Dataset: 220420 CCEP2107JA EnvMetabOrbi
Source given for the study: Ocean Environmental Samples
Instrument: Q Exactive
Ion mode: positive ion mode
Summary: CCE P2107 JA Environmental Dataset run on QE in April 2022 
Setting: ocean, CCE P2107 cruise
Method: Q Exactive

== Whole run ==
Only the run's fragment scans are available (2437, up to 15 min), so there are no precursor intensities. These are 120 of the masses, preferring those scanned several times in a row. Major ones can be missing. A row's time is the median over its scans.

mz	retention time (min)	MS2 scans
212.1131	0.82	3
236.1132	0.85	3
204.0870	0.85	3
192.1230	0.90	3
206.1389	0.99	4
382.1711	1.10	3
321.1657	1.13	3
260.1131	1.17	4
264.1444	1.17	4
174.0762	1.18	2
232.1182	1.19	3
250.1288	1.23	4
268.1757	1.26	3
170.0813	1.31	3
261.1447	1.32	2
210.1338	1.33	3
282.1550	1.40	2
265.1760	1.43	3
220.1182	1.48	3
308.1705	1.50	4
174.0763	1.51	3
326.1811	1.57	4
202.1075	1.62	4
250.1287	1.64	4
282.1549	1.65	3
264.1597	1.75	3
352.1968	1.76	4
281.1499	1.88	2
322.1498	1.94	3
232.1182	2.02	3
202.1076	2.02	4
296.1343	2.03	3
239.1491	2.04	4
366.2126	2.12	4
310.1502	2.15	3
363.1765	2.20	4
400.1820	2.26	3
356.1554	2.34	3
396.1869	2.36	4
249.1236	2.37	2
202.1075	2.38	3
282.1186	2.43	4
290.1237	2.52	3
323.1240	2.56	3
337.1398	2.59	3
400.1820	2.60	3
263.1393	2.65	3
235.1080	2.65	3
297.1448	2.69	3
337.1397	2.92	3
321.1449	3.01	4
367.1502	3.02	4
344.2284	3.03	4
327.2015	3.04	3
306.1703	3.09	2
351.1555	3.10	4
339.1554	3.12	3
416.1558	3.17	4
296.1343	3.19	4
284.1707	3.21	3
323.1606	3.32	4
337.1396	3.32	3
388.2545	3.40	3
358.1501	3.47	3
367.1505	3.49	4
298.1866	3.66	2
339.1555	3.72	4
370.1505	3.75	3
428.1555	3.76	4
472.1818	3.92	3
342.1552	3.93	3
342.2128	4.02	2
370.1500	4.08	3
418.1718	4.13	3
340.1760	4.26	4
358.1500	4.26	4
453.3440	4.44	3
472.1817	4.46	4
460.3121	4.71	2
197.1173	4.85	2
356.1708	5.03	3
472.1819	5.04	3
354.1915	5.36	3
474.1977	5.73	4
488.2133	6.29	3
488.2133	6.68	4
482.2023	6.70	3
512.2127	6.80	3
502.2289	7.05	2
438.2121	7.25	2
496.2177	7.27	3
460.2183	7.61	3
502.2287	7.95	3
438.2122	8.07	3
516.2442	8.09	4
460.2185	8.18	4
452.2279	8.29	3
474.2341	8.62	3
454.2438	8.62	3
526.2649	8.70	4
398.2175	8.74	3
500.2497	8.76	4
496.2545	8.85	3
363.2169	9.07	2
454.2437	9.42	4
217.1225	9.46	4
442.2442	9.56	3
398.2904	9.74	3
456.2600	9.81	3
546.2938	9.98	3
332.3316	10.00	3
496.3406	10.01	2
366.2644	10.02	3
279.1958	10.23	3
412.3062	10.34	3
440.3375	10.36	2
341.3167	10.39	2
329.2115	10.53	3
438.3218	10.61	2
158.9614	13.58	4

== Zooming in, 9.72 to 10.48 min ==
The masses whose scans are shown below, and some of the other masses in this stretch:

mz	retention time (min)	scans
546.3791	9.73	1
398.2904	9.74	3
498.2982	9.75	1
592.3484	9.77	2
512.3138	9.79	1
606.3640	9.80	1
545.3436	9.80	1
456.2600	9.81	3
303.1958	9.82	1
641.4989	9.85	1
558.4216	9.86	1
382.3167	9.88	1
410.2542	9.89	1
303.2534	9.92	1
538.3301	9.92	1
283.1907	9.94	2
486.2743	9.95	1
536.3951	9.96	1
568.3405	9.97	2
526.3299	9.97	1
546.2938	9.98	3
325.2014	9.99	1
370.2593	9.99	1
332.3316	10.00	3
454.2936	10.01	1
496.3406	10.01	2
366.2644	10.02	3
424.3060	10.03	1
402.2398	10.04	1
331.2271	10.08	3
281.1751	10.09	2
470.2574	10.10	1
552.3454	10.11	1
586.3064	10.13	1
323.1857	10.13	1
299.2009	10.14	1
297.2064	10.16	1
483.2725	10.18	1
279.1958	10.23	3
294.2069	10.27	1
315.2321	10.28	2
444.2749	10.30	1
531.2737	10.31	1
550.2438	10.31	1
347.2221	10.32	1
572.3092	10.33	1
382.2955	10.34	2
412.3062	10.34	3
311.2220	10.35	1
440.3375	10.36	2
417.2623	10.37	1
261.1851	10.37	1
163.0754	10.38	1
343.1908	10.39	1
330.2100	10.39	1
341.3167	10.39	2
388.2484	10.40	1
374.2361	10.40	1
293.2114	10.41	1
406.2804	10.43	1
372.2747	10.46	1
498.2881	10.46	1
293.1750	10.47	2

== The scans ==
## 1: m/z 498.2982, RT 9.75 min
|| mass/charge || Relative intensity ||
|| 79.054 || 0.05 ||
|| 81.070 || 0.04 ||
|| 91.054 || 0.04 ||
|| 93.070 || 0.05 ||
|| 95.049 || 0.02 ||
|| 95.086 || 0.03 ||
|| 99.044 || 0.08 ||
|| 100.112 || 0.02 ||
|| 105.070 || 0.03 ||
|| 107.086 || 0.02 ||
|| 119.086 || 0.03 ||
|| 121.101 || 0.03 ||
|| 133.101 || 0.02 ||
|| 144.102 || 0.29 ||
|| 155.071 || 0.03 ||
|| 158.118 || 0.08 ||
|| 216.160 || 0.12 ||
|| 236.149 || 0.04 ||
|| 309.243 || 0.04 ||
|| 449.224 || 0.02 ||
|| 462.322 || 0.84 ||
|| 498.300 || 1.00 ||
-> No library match. No confident formula. Losses from the precursor: HCl to 462.322. By mass alone: 158.118 C8H16NO2+, 144.102 C7H14NO2+, 99.044 C5H7O2+, 93.070 C7H9+, 79.054 C6H7+.

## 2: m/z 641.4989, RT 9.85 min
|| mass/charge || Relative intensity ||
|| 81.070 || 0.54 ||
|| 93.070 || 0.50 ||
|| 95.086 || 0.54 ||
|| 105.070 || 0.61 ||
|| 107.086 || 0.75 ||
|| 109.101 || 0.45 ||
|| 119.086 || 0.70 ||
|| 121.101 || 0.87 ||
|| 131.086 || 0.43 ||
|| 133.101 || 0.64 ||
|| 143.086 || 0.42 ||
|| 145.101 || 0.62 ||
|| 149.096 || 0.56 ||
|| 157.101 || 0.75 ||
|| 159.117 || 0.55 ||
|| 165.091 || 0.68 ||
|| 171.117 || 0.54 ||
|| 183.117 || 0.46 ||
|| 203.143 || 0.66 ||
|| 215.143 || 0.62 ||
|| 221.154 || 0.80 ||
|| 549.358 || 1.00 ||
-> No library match. No confident formula. By mass alone: 171.117 C13H15+, 165.091 C10H13O2+, 159.117 C12H15+, 157.101 C12H13+, 149.096 C10H13O+, 145.101 C11H13+, 143.086 C11H11+, 133.101 C10H13+, 131.086 C10H11+, 121.101 C9H13+, 119.086 C9H11+, 109.101 C8H13+, 107.086 C8H11+, 105.070 C8H9+, 95.086 C7H11+, 93.070 C7H9+, 81.070 C6H9+.

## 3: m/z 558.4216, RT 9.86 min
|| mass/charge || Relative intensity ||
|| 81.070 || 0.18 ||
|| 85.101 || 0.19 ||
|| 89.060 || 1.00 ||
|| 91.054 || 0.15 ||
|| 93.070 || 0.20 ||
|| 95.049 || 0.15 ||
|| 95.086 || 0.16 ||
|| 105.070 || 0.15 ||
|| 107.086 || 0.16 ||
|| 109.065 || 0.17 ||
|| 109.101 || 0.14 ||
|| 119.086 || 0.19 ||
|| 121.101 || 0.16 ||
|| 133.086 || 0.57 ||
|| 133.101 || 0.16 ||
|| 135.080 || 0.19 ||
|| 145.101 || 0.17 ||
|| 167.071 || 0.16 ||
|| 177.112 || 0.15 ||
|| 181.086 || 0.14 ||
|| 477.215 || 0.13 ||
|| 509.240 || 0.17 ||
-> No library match. No confident formula. By mass alone: 167.071 C9H11O3+, 145.101 C11H13+, 135.080 C9H11O+, 133.101 C10H13+, 133.086 C6H13O3+, 121.101 C9H13+, 119.086 C9H11+, 109.101 C8H13+, 109.065 C7H9O+, 107.086 C8H11+, 105.070 C8H9+, 95.086 C7H11+, 95.049 C6H7O+, 93.070 C7H9+, 91.054 C7H7+, 89.060 C4H9O2+, 85.101 C6H13+, 81.070 C6H9+. Often a marker: 133.086 (polyethylene glycol unit), 89.060 (polyethylene glycol unit); isomers are possible.

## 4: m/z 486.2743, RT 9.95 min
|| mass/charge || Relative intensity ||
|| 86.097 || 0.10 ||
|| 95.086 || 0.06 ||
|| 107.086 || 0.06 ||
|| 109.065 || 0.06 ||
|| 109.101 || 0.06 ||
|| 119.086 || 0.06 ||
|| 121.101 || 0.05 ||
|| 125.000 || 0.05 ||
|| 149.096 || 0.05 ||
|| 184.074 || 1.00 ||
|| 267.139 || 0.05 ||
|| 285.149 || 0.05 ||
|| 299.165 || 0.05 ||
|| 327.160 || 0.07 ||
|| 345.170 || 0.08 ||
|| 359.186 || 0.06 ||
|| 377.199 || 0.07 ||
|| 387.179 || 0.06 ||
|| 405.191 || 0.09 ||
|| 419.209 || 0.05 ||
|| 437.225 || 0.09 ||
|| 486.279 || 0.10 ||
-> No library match. No confident formula. By mass alone: 149.096 C10H13O+, 121.101 C9H13+, 119.086 C9H11+, 109.101 C8H13+, 109.065 C7H9O+, 107.086 C8H11+, 95.086 C7H11+, 86.097 C5H12N+.

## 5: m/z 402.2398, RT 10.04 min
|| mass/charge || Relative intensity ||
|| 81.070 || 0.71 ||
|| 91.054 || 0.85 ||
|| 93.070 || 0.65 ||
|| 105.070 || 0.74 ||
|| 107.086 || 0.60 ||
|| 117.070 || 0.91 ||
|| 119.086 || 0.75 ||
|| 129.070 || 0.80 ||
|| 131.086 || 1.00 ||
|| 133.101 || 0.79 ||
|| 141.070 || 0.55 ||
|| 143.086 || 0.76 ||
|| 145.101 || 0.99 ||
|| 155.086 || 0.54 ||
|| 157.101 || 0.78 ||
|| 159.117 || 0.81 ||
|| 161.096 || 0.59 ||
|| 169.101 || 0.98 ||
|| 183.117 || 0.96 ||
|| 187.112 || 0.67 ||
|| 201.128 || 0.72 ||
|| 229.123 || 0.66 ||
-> Best ion formula, uncertain: C21H37ClNO4+.
Peak formulas, by exact mass:
  201.128: C14H17O+
  187.112: C13H15O+
  183.117: C14H15+
  169.101: C13H13+
  161.096: C11H13O+
  159.117: C12H15+
  157.101: C12H13+
  155.086: C12H11+
  145.101: C11H13+
  143.086: C11H11+
  141.070: C11H9+
  133.101: C10H13+
  131.086: C10H11+
  129.070: C10H9+
  119.086: C9H11+
  117.070: C9H9+
  107.086: C8H11+
  105.070: C8H9+
  93.070: C7H9+
  91.054: C7H7+
  81.070: C6H9+

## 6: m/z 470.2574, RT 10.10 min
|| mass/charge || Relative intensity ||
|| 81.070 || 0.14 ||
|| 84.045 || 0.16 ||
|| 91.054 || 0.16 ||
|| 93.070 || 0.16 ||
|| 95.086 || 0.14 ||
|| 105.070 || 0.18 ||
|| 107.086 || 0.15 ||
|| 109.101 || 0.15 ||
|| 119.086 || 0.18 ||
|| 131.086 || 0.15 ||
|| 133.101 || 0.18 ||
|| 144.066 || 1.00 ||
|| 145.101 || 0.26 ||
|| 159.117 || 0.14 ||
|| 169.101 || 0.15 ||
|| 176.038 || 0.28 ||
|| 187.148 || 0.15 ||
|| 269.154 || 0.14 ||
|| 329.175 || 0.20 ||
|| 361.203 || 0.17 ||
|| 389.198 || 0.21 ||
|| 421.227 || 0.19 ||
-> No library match. No confident formula. By mass alone: 169.101 C13H13+, 159.117 C12H15+, 145.101 C11H13+, 144.066 C6H10NO3+, 133.101 C10H13+, 131.086 C10H11+, 119.086 C9H11+, 109.101 C8H13+, 107.086 C8H11+, 105.070 C8H9+, 95.086 C7H11+, 93.070 C7H9+, 91.054 C7H7+, 84.045 C4H6NO+, 81.070 C6H9+. Often a marker: 91.054 (benzyl or tropylium), 84.045 (glutamate or glutamine fragment); isomers are possible.

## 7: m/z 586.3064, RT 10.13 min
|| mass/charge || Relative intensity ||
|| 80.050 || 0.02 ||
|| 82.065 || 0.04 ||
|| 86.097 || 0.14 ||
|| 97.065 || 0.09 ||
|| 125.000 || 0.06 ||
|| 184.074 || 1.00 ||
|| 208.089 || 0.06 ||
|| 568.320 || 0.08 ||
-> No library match. No confident formula. By mass alone: 97.065 C6H9O+, 86.097 C5H12N+.

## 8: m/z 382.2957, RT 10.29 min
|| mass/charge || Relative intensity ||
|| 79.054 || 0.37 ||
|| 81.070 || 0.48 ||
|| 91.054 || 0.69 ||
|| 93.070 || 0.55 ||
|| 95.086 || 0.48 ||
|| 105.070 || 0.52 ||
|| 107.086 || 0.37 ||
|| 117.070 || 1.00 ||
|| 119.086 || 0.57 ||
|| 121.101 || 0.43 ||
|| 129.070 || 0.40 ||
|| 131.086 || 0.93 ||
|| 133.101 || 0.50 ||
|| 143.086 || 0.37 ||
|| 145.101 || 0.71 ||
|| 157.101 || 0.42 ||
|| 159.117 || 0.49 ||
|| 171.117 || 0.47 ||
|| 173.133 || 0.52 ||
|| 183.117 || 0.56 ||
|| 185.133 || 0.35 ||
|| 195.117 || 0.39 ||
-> Composition C22H40NO4+; not identified further.
Peak formulas, by exact mass:
  195.117: C15H15+
  185.133: C14H17+
  183.117: C14H15+
  173.133: C13H17+
  171.117: C13H15+
  159.117: C12H15+
  157.101: C12H13+
  145.101: C11H13+
  143.086: C11H11+
  133.101: C10H13+
  131.086: C10H11+
  129.070: C10H9+
  121.101: C9H13+
  119.086: C9H11+
  117.070: C9H9+
  107.086: C8H11+
  105.070: C8H9+
  95.086: C7H11+
  93.070: C7H9+
  91.054: C7H7+
  81.070: C6H9+
  79.054: C6H7+

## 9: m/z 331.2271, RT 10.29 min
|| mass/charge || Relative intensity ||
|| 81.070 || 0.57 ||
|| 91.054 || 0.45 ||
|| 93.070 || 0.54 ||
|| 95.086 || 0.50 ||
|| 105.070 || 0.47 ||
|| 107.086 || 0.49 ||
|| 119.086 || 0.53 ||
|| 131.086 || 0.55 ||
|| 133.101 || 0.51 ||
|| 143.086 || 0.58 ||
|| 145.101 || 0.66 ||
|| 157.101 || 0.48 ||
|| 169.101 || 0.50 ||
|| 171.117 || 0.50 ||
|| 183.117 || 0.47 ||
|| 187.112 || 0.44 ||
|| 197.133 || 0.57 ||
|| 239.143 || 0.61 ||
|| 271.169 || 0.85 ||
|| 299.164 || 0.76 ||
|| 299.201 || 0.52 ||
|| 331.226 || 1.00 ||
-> Composition C21H31O3+; not identified further.
Peak formulas, by exact mass:
  331.226: C21H31O3+ precursor
  299.201: C20H27O2+ (loss of CH4O)
  271.169: C18H23O2+ (loss of C3H8O)
  197.133: C15H17+
  187.112: C13H15O+
  183.117: C14H15+
  171.117: C13H15+
  169.101: C13H13+
  157.101: C12H13+
  145.101: C11H13+
  143.086: C11H11+
  133.101: C10H13+
  131.086: C10H11+
  119.086: C9H11+
  107.086: C8H11+
  105.070: C8H9+
  95.086: C7H11+
  93.070: C7H9+
  91.054: C7H7+
  81.070: C6H9+

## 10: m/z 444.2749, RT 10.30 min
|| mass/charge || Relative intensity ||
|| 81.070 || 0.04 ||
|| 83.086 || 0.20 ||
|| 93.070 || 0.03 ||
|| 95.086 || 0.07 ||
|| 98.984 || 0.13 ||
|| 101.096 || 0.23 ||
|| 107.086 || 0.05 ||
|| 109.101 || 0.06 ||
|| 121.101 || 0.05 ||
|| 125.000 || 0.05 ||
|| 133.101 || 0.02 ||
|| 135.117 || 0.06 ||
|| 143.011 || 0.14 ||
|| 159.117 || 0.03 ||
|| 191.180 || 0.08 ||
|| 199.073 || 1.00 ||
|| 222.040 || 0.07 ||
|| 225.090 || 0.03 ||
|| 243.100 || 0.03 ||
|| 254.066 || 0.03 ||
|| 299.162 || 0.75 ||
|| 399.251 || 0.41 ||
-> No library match. No confident formula. By mass alone: 135.117 C10H15+, 121.101 C9H13+, 109.101 C8H13+, 101.096 C6H13O+, 95.086 C7H11+, 83.086 C6H11+.

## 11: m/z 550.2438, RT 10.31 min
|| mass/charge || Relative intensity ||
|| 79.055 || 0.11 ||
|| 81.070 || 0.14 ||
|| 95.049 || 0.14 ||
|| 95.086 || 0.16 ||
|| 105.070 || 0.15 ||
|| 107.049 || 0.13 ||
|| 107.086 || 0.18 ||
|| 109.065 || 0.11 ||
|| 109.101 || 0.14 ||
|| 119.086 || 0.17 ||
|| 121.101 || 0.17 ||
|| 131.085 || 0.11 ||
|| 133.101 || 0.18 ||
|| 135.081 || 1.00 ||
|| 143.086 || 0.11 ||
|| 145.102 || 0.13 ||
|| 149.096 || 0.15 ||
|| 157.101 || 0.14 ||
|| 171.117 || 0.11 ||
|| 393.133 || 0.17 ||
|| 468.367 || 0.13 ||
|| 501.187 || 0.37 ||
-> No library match. No confident formula. By mass alone: 171.117 C13H15+, 157.101 C12H13+, 149.096 C10H13O+, 145.102 C11H13+, 143.086 C11H11+, 135.081 C9H11O+, 133.101 C10H13+, 131.085 C10H11+, 121.101 C9H13+, 119.086 C9H11+, 109.101 C8H13+, 109.065 C7H9O+, 107.086 C8H11+, 107.049 C7H7O+, 105.070 C8H9+, 95.086 C7H11+, 95.049 C6H7O+, 81.070 C6H9+, 79.055 C6H7+.

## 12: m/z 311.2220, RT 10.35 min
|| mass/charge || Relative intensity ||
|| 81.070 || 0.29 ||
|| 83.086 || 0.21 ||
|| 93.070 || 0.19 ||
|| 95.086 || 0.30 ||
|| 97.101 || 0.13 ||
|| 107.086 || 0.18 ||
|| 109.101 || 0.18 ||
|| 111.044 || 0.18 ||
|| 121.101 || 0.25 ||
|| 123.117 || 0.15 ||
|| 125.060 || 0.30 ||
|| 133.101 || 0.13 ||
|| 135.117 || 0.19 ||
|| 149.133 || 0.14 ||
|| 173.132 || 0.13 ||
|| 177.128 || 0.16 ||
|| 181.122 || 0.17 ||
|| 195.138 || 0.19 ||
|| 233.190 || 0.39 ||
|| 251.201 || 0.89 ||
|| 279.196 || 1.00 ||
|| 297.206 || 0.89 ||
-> Composition C18H31O4+; not identified further.
Peak formulas, by exact mass:
  297.206: C17H29O4+ (loss of CH2)
  279.196: C17H27O3+ (loss of CH4O)
  251.201: C16H27O2+ (loss of C2H4O2)
  233.190: C16H25O+ (loss of C2H6O3)
  195.138: C12H19O2+
  181.122: C11H17O2+
  177.128: C12H17O+
  149.133: C11H17+
  135.117: C10H15+
  133.101: C10H13+
  125.060: C7H9O2+
  123.117: C9H15+
  121.101: C9H13+
  111.044: C6H7O2+
  109.101: C8H13+
  107.086: C8H11+
  97.101: C7H13+
  95.086: C7H11+
  93.070: C7H9+
  83.086: C6H11+
  81.070: C6H9+

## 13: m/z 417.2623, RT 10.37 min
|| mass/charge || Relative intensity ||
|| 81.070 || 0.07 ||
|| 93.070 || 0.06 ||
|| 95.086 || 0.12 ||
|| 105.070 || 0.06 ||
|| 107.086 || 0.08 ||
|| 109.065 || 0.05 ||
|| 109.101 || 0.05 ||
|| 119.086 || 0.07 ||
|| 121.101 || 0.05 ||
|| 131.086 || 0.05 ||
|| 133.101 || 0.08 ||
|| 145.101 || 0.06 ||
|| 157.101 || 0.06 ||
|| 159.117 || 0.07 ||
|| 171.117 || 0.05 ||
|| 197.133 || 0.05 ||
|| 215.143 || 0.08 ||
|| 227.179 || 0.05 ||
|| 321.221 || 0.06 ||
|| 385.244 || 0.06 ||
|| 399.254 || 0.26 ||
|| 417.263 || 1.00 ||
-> Composition C25H37O5+; not identified further.
Peak formulas, by exact mass:
  417.263: C25H37O5+ precursor
  399.254: C25H35O4+ (loss of H2O)
  321.221: C23H29O+
  227.179: C17H23+
  215.143: C15H19O+
  197.133: C15H17+
  171.117: C13H15+
  159.117: C12H15+
  157.101: C12H13+
  145.101: C11H13+
  133.101: C10H13+
  131.086: C10H11+
  121.101: C9H13+
  119.086: C9H11+
  109.101: C8H13+
  109.065: C7H9O+
  107.086: C8H11+
  105.070: C8H9+
  95.086: C7H11+
  93.070: C7H9+
  81.070: C6H9+

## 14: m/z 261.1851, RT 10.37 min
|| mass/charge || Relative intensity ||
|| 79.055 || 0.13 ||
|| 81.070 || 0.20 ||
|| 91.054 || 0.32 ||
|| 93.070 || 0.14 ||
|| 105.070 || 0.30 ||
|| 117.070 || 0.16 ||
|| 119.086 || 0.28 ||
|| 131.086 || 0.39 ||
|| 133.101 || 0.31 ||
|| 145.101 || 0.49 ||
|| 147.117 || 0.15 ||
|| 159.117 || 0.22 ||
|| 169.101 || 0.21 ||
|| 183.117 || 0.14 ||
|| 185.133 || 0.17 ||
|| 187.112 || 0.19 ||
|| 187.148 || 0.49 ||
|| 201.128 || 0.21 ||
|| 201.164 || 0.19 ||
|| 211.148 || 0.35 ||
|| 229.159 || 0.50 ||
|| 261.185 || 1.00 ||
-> Composition C17H25O2+; not identified further.
Peak formulas, by exact mass:
  261.185: C17H25O2+ precursor
  229.159: C16H21O+ (loss of CH4O)
  211.148: C16H19+
  201.164: C15H21+ (loss of C2H4O2)
  201.128: C14H17O+ (loss of C3H8O)
  187.148: C14H19+ (loss of C3H6O2)
  187.112: C13H15O+ (loss of C4H10O)
  185.133: C14H17+ (loss of C3H8O2)
  183.117: C14H15+
  159.117: C12H15+
  147.117: C11H15+
  145.101: C11H13+
  133.101: C10H13+
  131.086: C10H11+
  119.086: C9H11+
  117.070: C9H9+
  105.070: C8H9+
  93.070: C7H9+
  91.054: C7H7+
  81.070: C6H9+
  79.055: C6H7+

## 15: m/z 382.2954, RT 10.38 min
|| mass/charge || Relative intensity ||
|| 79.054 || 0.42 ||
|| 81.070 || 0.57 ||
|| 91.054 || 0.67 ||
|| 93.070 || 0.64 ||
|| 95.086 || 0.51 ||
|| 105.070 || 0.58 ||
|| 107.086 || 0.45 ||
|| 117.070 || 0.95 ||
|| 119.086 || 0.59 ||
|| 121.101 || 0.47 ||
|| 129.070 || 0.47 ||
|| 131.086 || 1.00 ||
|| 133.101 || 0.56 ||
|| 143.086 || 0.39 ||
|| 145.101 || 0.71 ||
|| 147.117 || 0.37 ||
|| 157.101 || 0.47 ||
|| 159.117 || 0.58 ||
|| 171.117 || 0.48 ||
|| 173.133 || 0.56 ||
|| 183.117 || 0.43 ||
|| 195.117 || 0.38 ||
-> Composition C22H40NO4+; not identified further.
Peak formulas, by exact mass:
  195.117: C15H15+
  183.117: C14H15+
  173.133: C13H17+
  171.117: C13H15+
  159.117: C12H15+
  157.101: C12H13+
  147.117: C11H15+
  145.101: C11H13+
  143.086: C11H11+
  133.101: C10H13+
  131.086: C10H11+
  129.070: C10H9+
  121.101: C9H13+
  119.086: C9H11+
  117.070: C9H9+
  107.086: C8H11+
  105.070: C8H9+
  95.086: C7H11+
  93.070: C7H9+
  91.054: C7H7+
  81.070: C6H9+
  79.054: C6H7+

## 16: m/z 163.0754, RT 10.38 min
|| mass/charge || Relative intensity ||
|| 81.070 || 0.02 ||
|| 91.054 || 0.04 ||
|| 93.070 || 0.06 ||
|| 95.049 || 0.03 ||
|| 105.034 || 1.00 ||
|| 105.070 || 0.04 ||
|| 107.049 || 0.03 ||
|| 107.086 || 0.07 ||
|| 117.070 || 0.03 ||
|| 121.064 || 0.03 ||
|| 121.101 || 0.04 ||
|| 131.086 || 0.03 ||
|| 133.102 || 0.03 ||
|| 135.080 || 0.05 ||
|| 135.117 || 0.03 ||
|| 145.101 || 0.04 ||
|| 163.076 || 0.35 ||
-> Composition C10H11O2+; not identified further.
Peak formulas, by exact mass:
  163.076: C10H11O2+ precursor
  135.080: C9H11O+ (loss of CO)
  107.086: C8H11+ (loss of C2O2)
  105.034: C7H5O+ (loss of C3H6O)
  93.070: C7H9+ (loss of C3H2O2)
  91.054: C7H7+ (loss of C3H4O2)

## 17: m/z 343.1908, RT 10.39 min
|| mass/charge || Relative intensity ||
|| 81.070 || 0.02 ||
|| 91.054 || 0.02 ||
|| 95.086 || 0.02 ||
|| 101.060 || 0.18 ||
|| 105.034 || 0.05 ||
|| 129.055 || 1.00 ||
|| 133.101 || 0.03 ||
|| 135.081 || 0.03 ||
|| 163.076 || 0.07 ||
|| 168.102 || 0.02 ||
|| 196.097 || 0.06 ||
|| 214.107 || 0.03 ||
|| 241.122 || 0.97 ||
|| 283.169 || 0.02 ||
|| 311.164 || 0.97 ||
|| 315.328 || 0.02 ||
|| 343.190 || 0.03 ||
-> C21H27O4+; most likely C21H26O4 as [M+H]+. No structure assigned.
Peak formulas, by exact mass:
  343.190: C21H27O4+ precursor
  311.164: C20H23O3+ (loss of CH4O)
  241.122: C16H17O2+
  163.076: C10H11O2+
  129.055: C6H9O3+
  105.034: C7H5O+
  101.060: C5H9O2+

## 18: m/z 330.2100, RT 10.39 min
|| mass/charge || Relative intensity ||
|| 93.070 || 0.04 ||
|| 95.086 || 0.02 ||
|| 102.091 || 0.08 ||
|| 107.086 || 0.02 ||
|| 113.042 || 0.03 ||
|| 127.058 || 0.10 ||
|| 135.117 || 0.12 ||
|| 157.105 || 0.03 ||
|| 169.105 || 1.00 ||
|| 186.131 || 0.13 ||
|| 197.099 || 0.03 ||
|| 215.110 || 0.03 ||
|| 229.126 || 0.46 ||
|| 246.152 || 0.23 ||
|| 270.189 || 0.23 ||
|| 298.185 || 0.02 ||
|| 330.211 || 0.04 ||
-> C17H32NO3S+; most likely C17H31NO3S as [M+H]+. No structure assigned. Class: Carboxylic acids and derivatives.
Peak formulas, by exact mass:
  330.211: C17H32NO3S+ precursor
  270.189: C15H28NOS+ (loss of C2H4O2)
  246.152: C12H24NO2S+ (loss of C5H8O)
  229.126: C12H21O2S+
  186.131: C10H20NS+
  169.105: C10H17S+
  135.117: C10H15+
  127.058: C7H11S+
  102.091: C5H12NO+

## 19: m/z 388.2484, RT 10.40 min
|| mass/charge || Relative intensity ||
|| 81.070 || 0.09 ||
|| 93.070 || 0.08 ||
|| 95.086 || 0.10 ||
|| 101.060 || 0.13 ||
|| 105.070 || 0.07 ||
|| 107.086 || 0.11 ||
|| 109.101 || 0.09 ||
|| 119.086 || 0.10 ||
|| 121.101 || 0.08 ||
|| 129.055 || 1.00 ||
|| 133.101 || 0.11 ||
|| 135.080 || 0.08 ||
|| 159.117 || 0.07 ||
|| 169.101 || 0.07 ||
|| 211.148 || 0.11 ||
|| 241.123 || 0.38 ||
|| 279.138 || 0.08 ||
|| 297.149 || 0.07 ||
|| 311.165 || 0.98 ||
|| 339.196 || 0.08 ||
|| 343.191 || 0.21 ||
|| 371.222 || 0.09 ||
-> Best ion formula, uncertain: C23H34NO4+.
Peak formulas, by exact mass:
  371.222: C23H31O4+ (loss of NH3)
  343.191: C21H27O4+ (loss of C2H7N)
  339.196: C22H27O3+
  311.165: C20H23O3+
  241.123: C16H17O2+
  211.148: C16H19+
  169.101: C13H13+
  159.117: C12H15+
  135.080: C9H11O+
  133.101: C10H13+
  129.055: C6H9O3+
  121.101: C9H13+
  119.086: C9H11+
  109.101: C8H13+
  107.086: C8H11+
  105.070: C8H9+
  101.060: C5H9O2+
  95.086: C7H11+
  93.070: C7H9+
  81.070: C6H9+

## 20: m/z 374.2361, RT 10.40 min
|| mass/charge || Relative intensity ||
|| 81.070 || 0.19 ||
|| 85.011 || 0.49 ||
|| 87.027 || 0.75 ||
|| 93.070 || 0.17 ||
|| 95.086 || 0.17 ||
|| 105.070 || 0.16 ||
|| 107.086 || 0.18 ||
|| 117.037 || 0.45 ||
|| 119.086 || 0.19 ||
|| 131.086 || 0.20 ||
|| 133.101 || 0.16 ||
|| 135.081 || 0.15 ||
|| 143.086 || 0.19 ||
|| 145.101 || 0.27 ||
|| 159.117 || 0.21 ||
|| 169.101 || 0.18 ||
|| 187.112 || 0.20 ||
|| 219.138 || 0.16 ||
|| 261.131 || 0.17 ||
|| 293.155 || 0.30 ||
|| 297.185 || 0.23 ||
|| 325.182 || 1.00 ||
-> Best ion formula, uncertain: C19H36NO4S+. This scan alone may not settle the call.
Peak formulas, by exact mass:
  261.131: C16H21OS+
  187.112: C13H15O+
  169.101: C13H13+
  159.117: C12H15+
  145.101: C11H13+
  143.086: C11H11+
  135.081: C9H11O+
  133.101: C10H13+
  131.086: C10H11+
  119.086: C9H11+
  117.037: C5H9OS+
  107.086: C8H11+
  105.070: C8H9+
  95.086: C7H11+
  93.070: C7H9+
  87.027: C4H7S+
  85.011: C4H5S+
  81.070: C6H9+

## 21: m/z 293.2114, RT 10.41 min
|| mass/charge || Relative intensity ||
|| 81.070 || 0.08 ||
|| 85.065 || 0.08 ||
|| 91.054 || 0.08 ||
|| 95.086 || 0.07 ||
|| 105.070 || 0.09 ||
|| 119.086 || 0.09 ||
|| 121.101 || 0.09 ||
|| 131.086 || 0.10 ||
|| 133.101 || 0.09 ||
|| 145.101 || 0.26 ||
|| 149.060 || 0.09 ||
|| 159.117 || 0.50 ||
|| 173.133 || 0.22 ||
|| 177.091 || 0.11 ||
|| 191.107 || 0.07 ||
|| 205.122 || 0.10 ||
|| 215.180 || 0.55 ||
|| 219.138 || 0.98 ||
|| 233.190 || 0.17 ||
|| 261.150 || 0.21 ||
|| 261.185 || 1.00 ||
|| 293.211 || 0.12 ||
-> Composition C18H29O3+; not identified further.
Peak formulas, by exact mass:
  293.211: C18H29O3+ precursor
  261.185: C17H25O2+ (loss of CH4O)
  233.190: C16H25O+ (loss of C2H4O2)
  219.138: C14H19O2+ (loss of C4H10O)
  215.180: C16H23+ (loss of C2H6O3)
  205.122: C13H17O2+ (loss of C5H12O)
  191.107: C12H15O2+
  177.091: C11H13O2+
  173.133: C13H17+
  159.117: C12H15+
  149.060: C9H9O2+
  145.101: C11H13+
  133.101: C10H13+
  131.086: C10H11+
  121.101: C9H13+
  119.086: C9H11+
  105.070: C8H9+
  95.086: C7H11+
  91.054: C7H7+
  85.065: C5H9O+
  81.070: C6H9+

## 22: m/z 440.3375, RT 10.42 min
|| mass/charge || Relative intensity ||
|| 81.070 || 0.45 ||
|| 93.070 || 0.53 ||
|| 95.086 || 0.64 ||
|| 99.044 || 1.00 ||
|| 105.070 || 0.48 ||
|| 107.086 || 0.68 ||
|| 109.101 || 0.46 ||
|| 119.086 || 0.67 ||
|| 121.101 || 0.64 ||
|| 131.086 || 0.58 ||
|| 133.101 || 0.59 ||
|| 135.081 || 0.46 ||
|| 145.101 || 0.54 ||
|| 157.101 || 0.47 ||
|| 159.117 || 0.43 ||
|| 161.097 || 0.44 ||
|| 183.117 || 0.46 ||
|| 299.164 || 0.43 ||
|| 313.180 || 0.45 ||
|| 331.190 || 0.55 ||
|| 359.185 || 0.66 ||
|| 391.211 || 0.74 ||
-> Composition C25H46NO5+; not identified further.
Peak formulas, by exact mass:
  183.117: C14H15+
  161.097: C11H13O+
  159.117: C12H15+
  157.101: C12H13+
  145.101: C11H13+
  135.081: C9H11O+
  133.101: C10H13+
  131.086: C10H11+
  121.101: C9H13+
  119.086: C9H11+
  109.101: C8H13+
  107.086: C8H11+
  105.070: C8H9+
  99.044: C5H7O2+
  95.086: C7H11+
  93.070: C7H9+
  81.070: C6H9+

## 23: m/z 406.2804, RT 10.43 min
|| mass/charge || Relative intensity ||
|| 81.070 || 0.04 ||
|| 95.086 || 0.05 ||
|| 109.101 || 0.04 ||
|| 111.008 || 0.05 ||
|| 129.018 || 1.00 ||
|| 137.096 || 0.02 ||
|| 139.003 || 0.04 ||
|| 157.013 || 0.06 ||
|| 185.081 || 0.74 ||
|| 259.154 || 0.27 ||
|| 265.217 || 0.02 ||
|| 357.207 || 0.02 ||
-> C20H40NO7+; most likely C20H36O7 as [M+NH4]+. No structure assigned. Class: Carboxylic acids and derivatives.
Structure candidates for C20H36O7 [M+NH4]+, most likely first:
  CCCCCCOC(=O)C(O)(CC(=O)OCCCC)CC(=O)OCCCC 0.28
  CCCCCCOC(=O)CC(O)(CC(=O)OCCCC)C(=O)OCCCC (in silico) 0.15
  tributyl 2-ethoxypropane-1,2,3-tricarboxylate, CCCCOC(=O)CC(CC(=O)OCCCC)(OCC)C(=O)OCCCC 0.04
  not listed 0.53
Peak formulas, by exact mass:
  259.154: C13H23O5+
  185.081: C9H13O4+
  157.013: C6H5O5+
  129.018: C5H5O4+
  111.008: C5H3O3+
  95.086: C7H11+
  81.070: C6H9+

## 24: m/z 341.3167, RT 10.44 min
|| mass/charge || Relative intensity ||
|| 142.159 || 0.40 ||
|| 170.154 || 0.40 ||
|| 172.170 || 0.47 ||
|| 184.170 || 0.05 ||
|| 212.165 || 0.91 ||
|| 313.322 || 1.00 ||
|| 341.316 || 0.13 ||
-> C20H41N2O2+; most likely C20H40N2O2 as [M+H]+. No structure assigned.
Peak formulas, by exact mass:
  341.316: C20H41N2O2+ precursor
  313.322: C19H41N2O+ (loss of CO)
  212.165: C12H22NO2+
  184.170: C11H22NO+
  172.170: C10H22NO+
  170.154: C10H20NO+
  142.159: C9H20N+

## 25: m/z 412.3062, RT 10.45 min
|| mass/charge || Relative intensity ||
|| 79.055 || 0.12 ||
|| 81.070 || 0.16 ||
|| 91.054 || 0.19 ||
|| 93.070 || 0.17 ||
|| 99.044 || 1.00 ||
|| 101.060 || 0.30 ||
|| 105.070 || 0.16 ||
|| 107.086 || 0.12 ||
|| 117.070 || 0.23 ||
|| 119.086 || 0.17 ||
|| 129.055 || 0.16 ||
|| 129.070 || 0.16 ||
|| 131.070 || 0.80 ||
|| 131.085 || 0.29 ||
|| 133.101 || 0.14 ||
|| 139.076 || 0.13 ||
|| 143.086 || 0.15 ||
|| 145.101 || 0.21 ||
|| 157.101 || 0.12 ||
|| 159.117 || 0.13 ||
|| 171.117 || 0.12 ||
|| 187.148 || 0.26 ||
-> Composition C23H42NO5+; not identified further.
Peak formulas, by exact mass:
  187.148: C14H19+
  171.117: C13H15+
  159.117: C12H15+
  157.101: C12H13+
  145.101: C11H13+
  143.086: C11H11+
  139.076: C8H11O2+
  133.101: C10H13+
  131.085: C10H11+
  131.070: C6H11O3+
  129.070: C10H9+
  129.055: C6H9O3+
  119.086: C9H11+
  117.070: C9H9+
  107.086: C8H11+
  105.070: C8H9+
  101.060: C5H9O2+
  99.044: C5H7O2+
  93.070: C7H9+
  91.054: C7H7+
  81.070: C6H9+
  79.055: C6H7+

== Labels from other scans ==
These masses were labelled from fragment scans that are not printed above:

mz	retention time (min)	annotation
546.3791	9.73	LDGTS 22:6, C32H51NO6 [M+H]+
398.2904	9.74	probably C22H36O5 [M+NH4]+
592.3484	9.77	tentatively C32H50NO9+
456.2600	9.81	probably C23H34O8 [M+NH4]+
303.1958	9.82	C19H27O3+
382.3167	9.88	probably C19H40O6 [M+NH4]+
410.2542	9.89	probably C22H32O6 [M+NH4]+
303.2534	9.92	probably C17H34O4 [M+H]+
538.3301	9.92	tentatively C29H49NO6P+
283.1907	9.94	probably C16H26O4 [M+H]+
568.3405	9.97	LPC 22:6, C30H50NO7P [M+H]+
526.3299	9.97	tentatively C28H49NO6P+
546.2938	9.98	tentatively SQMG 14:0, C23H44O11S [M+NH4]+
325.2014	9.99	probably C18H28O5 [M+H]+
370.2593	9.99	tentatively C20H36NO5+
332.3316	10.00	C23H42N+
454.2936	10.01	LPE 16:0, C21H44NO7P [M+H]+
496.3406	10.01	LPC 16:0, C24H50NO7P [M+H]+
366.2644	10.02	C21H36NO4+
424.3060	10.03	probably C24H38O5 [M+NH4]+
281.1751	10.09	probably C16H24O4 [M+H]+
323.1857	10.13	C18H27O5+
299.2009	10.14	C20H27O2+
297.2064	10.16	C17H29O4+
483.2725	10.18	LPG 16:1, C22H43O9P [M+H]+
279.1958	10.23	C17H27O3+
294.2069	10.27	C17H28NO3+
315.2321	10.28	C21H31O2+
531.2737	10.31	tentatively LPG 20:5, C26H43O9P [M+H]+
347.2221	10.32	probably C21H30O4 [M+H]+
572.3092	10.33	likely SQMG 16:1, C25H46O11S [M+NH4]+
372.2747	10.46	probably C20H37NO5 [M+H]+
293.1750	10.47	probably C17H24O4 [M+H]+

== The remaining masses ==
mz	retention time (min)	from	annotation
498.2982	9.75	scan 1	not assigned
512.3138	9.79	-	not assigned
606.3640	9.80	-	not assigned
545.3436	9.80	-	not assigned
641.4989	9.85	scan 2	not assigned
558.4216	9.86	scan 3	not assigned
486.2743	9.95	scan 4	not assigned
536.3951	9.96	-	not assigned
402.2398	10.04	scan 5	tentatively C21H37ClNO4+
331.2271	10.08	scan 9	C21H31O3+
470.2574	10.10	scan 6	not assigned
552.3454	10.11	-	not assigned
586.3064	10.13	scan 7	not assigned
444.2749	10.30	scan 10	not assigned
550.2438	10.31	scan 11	not assigned
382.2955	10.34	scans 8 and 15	C22H40NO4+
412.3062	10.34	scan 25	C23H42NO5+
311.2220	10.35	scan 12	C18H31O4+
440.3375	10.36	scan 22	C25H46NO5+
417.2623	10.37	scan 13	C25H37O5+
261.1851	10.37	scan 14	C17H25O2+
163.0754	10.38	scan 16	C10H11O2+
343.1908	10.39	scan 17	probably C21H26O4 [M+H]+
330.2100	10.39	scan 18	probably C17H31NO3S [M+H]+
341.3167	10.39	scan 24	probably C20H40N2O2 [M+H]+
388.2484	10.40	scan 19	tentatively C23H34NO4+
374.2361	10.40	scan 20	tentatively C19H36NO4S+
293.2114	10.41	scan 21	C18H29O3+
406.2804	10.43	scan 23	probably C20H36O7 [M+NH4]+
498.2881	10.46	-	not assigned